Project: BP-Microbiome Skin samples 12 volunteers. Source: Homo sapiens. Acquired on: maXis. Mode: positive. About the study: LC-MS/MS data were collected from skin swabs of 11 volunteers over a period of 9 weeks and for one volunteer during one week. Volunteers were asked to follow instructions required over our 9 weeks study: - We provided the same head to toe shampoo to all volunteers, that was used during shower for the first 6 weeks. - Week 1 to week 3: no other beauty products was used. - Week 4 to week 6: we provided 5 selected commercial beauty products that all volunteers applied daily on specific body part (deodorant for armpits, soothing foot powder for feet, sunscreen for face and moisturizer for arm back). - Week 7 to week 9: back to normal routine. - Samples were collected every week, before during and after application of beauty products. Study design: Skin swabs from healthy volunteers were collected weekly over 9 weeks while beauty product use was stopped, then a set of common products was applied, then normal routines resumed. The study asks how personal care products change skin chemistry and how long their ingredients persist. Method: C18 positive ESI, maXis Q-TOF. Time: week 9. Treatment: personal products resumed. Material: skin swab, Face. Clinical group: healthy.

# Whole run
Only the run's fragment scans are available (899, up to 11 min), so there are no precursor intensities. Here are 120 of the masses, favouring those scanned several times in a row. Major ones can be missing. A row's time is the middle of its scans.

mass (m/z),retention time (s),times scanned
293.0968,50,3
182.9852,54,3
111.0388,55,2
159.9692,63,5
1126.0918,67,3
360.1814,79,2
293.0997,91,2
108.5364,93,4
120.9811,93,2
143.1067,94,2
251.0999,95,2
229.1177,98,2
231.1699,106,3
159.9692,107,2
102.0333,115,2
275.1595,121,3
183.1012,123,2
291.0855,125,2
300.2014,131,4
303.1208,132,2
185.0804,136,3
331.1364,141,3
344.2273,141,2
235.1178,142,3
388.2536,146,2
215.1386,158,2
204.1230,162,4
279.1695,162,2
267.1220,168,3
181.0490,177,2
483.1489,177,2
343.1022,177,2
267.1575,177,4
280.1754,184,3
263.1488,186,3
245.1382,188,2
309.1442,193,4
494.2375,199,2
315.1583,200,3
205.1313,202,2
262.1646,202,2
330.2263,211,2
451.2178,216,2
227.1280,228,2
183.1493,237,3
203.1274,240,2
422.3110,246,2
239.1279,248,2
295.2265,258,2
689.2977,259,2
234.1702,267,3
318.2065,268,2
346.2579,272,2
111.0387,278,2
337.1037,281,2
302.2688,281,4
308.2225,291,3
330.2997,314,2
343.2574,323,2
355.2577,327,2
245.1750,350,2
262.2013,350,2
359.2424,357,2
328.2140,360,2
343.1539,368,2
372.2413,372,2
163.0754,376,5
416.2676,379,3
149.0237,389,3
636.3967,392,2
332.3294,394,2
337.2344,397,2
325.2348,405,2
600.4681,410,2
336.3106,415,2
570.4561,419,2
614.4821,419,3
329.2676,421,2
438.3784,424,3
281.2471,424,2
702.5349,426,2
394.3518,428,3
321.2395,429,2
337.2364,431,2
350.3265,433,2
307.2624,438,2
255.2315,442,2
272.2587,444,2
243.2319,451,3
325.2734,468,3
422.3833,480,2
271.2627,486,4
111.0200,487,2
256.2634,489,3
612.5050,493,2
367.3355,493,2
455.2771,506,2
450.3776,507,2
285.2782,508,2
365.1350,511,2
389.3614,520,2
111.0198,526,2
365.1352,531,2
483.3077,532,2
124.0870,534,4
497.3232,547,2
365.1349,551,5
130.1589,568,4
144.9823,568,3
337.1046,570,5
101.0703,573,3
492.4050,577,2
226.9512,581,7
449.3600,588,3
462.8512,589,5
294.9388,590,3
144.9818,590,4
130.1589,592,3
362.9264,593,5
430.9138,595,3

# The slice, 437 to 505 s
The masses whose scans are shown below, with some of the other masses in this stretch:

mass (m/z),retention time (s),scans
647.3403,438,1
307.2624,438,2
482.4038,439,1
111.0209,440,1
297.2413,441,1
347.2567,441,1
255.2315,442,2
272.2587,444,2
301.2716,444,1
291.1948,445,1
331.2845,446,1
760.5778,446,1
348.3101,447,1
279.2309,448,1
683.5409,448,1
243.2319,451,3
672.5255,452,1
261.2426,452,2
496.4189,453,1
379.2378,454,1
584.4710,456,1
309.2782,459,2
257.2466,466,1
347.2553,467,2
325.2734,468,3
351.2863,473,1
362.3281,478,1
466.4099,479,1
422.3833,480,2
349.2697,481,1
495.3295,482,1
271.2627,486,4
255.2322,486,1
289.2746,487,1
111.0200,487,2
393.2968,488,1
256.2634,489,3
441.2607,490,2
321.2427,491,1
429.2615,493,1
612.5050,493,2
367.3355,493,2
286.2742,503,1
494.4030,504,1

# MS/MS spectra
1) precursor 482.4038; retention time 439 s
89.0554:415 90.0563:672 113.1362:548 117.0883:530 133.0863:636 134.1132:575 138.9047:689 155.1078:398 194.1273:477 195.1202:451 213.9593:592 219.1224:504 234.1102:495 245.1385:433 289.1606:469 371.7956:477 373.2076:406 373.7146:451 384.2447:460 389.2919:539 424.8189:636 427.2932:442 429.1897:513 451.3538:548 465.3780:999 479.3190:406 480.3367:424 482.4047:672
Composition C25H56NO7+; not identified further. A better scan would help confirm this. Some main peaks are unassigned, so the spectrum may be mixed.

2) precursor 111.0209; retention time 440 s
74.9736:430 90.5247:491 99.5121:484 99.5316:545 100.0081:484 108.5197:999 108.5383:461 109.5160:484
Ion formula probably C2H8O3P+. A better scan would help confirm this. Some main peaks are unassigned, so the spectrum may be mixed.

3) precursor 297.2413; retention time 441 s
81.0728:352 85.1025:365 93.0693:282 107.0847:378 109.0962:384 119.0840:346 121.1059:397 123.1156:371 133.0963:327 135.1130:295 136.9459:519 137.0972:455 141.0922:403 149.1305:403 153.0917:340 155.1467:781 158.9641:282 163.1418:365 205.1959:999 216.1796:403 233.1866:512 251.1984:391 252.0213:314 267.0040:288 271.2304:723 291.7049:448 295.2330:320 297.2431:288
Ion formula probably C18H33O3+. A better scan would help confirm this. Some main peaks are unassigned, so the spectrum may be mixed.

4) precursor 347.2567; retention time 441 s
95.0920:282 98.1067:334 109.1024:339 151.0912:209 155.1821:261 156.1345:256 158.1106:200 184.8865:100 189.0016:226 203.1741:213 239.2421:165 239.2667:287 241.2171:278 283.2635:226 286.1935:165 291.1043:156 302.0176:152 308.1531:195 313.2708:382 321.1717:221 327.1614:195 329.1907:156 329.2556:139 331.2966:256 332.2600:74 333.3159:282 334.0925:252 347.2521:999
Precursor loses H2S to 313.2708. Fragments with one fitting formula: 109.1024 C8H13+.

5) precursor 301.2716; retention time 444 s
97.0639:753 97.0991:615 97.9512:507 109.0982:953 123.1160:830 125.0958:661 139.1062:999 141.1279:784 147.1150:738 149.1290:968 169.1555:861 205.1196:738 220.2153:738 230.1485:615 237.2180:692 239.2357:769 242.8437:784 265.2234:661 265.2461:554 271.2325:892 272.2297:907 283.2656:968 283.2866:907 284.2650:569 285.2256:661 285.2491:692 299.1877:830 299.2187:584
Ion formula probably C18H37O3+. This ion alone may not settle the call. Some main peaks are unassigned, so the spectrum may be mixed.

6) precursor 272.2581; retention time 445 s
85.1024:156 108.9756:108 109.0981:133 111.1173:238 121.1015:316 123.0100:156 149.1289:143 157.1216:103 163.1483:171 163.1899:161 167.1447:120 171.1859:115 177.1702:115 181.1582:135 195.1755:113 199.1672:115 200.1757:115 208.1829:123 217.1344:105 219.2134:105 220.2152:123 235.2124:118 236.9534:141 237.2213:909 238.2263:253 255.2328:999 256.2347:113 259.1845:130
Composition C16H34NO2+; not identified further. Estimated probability 0.93.
Fragment ions: 85.1024 = C6H13+; 111.1173 = C8H15+; 121.1015 = C9H13+; 157.1216 = C9H17O2+; 195.1755 = C13H23O+; 199.1672 = C12H23O2+; 237.2213 = C16H29O+; 255.2328 = C16H31O2+
Chance of each structure for C16H30O2 [M+NH4]+: 5-Dodecyldihydro-2(3H)-furanone, CCCCCCCCCCCCC1CCC(=O)O1: 0.07; 5-hexadecanolide, CCCCCCCCCCCC1CCCC(=O)O1: 0.05; something else: 0.88

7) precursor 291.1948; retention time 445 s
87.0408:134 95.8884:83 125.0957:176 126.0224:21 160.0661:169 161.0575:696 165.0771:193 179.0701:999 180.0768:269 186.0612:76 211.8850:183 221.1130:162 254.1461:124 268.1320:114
Composition C18H27O3+; not identified further. A better scan would help confirm this.

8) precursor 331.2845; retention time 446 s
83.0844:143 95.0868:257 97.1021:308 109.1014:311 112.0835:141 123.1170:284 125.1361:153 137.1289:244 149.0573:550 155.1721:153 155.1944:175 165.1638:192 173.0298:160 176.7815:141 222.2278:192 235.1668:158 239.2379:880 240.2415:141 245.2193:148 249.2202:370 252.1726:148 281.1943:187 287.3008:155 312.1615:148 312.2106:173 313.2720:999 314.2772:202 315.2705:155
Composition C19H39O4+; not identified further. Some main peaks are unassigned, so the spectrum may be mixed.

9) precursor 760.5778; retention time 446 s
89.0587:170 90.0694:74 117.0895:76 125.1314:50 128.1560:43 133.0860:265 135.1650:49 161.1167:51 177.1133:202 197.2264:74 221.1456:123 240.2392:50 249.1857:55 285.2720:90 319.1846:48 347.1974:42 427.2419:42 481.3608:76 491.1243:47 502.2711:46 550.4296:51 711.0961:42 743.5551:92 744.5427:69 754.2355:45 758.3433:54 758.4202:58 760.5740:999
Ion formula probably C38H82NO13+. Estimated probability 0.74.
Fragment ions: 89.0587 = C4H9O2+; 117.0895 = C6H13O2+; 125.1314 = C9H17+; 133.0860 = C6H13O3+; 161.1167 = C8H17O3+; 177.1133 = C8H17O4+; 197.2264 = C14H29+; 249.1857 = C16H25O2+; 347.1974 = C24H27O2+; 743.5551 = C38H79O13+; 744.5427 = C37H78NO13+; 760.5740 = precursor

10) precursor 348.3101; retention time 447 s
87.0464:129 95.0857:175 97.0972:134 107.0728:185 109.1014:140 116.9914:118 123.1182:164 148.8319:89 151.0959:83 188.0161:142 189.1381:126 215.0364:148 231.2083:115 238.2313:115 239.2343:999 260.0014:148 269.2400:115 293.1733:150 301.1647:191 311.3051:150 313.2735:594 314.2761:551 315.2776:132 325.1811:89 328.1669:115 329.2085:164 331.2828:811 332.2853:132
Ion formula probably C19H42NO4+. Some main peaks are unassigned, so the spectrum may be mixed.

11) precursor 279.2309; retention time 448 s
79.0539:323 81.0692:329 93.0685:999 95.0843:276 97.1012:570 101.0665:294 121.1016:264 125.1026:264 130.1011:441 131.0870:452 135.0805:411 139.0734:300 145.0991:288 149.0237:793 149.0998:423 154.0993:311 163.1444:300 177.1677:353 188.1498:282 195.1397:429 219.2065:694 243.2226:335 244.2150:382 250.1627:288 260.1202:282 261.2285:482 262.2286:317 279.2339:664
Ion formula probably C18H31O2+. Some main peaks are unassigned, so the spectrum may be mixed.

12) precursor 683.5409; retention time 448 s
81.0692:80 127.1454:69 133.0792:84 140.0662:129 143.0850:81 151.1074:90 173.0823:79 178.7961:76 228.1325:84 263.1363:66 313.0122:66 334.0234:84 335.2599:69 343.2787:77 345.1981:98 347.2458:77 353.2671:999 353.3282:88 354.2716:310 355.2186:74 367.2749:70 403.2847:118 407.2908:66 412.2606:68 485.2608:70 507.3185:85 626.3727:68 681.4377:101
Ion formula probably C38H76NaO8+. This ion alone may not settle the call. Estimated probability 0.83.
Fragment ions: 81.0692 = C6H9+; 143.0850 = C11H11+; 173.0823 = C8H13O4+; 335.2599 = C21H35O3+

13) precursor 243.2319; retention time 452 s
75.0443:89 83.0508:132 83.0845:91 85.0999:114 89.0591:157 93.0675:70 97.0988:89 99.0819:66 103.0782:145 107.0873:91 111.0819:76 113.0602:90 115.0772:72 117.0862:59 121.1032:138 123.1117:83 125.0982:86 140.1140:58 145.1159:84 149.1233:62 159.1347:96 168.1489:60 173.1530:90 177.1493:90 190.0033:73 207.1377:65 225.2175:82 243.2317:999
Composition C15H31O2+; not identified further.

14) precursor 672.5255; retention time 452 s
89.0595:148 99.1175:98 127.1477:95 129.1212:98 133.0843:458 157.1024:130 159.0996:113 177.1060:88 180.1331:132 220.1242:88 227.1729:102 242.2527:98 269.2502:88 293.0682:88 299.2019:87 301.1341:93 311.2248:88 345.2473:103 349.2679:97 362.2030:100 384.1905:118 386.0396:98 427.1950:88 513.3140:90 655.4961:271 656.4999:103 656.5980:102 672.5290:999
Ion formula probably C34H74NO11+. A better scan would help confirm this.

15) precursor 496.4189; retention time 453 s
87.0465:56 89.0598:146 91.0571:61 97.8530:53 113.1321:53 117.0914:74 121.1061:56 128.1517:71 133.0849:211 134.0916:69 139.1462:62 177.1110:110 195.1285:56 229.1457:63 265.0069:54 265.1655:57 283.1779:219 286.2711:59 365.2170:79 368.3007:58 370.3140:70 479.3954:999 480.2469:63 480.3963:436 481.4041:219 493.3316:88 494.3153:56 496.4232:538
Ion C26H58NO7+, likely [M+NH4]+ of C26H54O7; structure open. A better scan would help confirm this. Estimated probability 0.70.
Fragment ions: 113.1321 = C8H17+; 117.0914 = C6H13O2+; 265.1655 = C12H25O6+; 479.3954 = C26H55O7+; 496.4232 = precursor
Chance of each structure for C26H54O7 [M+NH4]+: 3,6,9,12,15,18-Hexaoxadotriacontan-1-ol, CCCCCCCCCCCCCCOCCOCCOCCOCCOCCOCCO: 0.27; something else: 0.73

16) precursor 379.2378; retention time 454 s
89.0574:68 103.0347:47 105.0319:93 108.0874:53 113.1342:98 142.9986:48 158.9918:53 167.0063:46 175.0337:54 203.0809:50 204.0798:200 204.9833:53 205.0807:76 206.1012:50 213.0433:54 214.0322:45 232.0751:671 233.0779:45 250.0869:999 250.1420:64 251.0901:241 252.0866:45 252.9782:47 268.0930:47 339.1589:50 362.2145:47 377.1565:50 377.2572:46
Tentatively Octocrylene, CCCCC(CC)COC(=O)C(C#N)=C(c1ccccc1)c1ccccc1 (C24H27NO2, [M+NH4]+). A better scan would help confirm this. Estimated probability 0.52.
Fragment ions: 105.0319 = C7H5O+; 203.0809 = C11H11N2O2+; 204.0798 = C15H10N+; 250.0869 = C16H12NO2+
Chance of each structure for C24H27NO2 [M+NH4]+: Octocrylene, CCCCC(CC)COC(=O)C(C#N)=C(c1ccccc1)c1ccccc1: 0.52; something else: 0.48

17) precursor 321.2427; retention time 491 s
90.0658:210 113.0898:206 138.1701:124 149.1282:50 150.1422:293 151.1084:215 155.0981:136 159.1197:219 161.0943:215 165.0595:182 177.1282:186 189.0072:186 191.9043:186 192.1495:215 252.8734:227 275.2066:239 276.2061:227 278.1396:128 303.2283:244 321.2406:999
Ion formula probably C20H33O3+. Some main peaks are unassigned, so the spectrum may be mixed.

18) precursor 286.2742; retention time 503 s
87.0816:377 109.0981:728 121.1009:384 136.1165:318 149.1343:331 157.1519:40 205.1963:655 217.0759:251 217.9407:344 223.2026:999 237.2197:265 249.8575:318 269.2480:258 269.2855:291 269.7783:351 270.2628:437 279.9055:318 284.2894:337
Ion formula probably C17H36NO2+. Some main peaks are unassigned, so the spectrum may be mixed.

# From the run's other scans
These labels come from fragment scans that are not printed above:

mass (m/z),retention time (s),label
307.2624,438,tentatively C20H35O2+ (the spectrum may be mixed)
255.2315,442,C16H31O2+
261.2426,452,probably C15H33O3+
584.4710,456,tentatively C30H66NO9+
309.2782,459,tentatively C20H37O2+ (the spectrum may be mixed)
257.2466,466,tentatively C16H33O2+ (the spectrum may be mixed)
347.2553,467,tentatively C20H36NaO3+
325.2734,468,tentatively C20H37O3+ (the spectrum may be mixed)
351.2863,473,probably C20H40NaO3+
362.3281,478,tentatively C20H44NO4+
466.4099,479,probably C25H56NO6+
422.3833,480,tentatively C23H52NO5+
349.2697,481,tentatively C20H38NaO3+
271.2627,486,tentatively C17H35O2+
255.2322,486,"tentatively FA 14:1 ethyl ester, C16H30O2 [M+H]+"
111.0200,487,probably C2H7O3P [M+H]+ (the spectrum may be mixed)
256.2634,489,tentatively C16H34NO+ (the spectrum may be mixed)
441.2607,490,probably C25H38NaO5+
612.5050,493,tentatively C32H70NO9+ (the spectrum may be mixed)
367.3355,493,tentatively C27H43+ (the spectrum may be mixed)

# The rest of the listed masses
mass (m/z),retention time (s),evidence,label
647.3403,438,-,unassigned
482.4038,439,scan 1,probably C25H56NO7+ (the spectrum may be mixed)
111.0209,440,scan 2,tentatively C2H8O3P+ (the spectrum may be mixed)
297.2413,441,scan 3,tentatively C18H33O3+ (the spectrum may be mixed)
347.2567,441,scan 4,unassigned
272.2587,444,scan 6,C16H34NO2+
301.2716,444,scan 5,tentatively C18H37O3+ (the spectrum may be mixed)
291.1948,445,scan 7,probably C18H27O3+
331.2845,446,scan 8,probably C19H39O4+ (the spectrum may be mixed)
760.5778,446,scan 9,tentatively C38H82NO13+
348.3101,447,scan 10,tentatively C19H42NO4+ (the spectrum may be mixed)
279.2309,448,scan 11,tentatively C18H31O2+ (the spectrum may be mixed)
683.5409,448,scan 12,tentatively C38H76NaO8+
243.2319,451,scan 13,probably C15H31O2+
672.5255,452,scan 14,tentatively C34H74NO11+
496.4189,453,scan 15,probably C26H54O7 [M+NH4]+
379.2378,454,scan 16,"tentatively Octocrylene, C24H27NO2 [M+NH4]+, usually a lab contaminant"
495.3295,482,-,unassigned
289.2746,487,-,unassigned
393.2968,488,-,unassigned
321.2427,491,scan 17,tentatively C20H33O3+ (the spectrum may be mixed)
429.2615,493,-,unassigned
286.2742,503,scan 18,tentatively C17H36NO2+ (the spectrum may be mixed)
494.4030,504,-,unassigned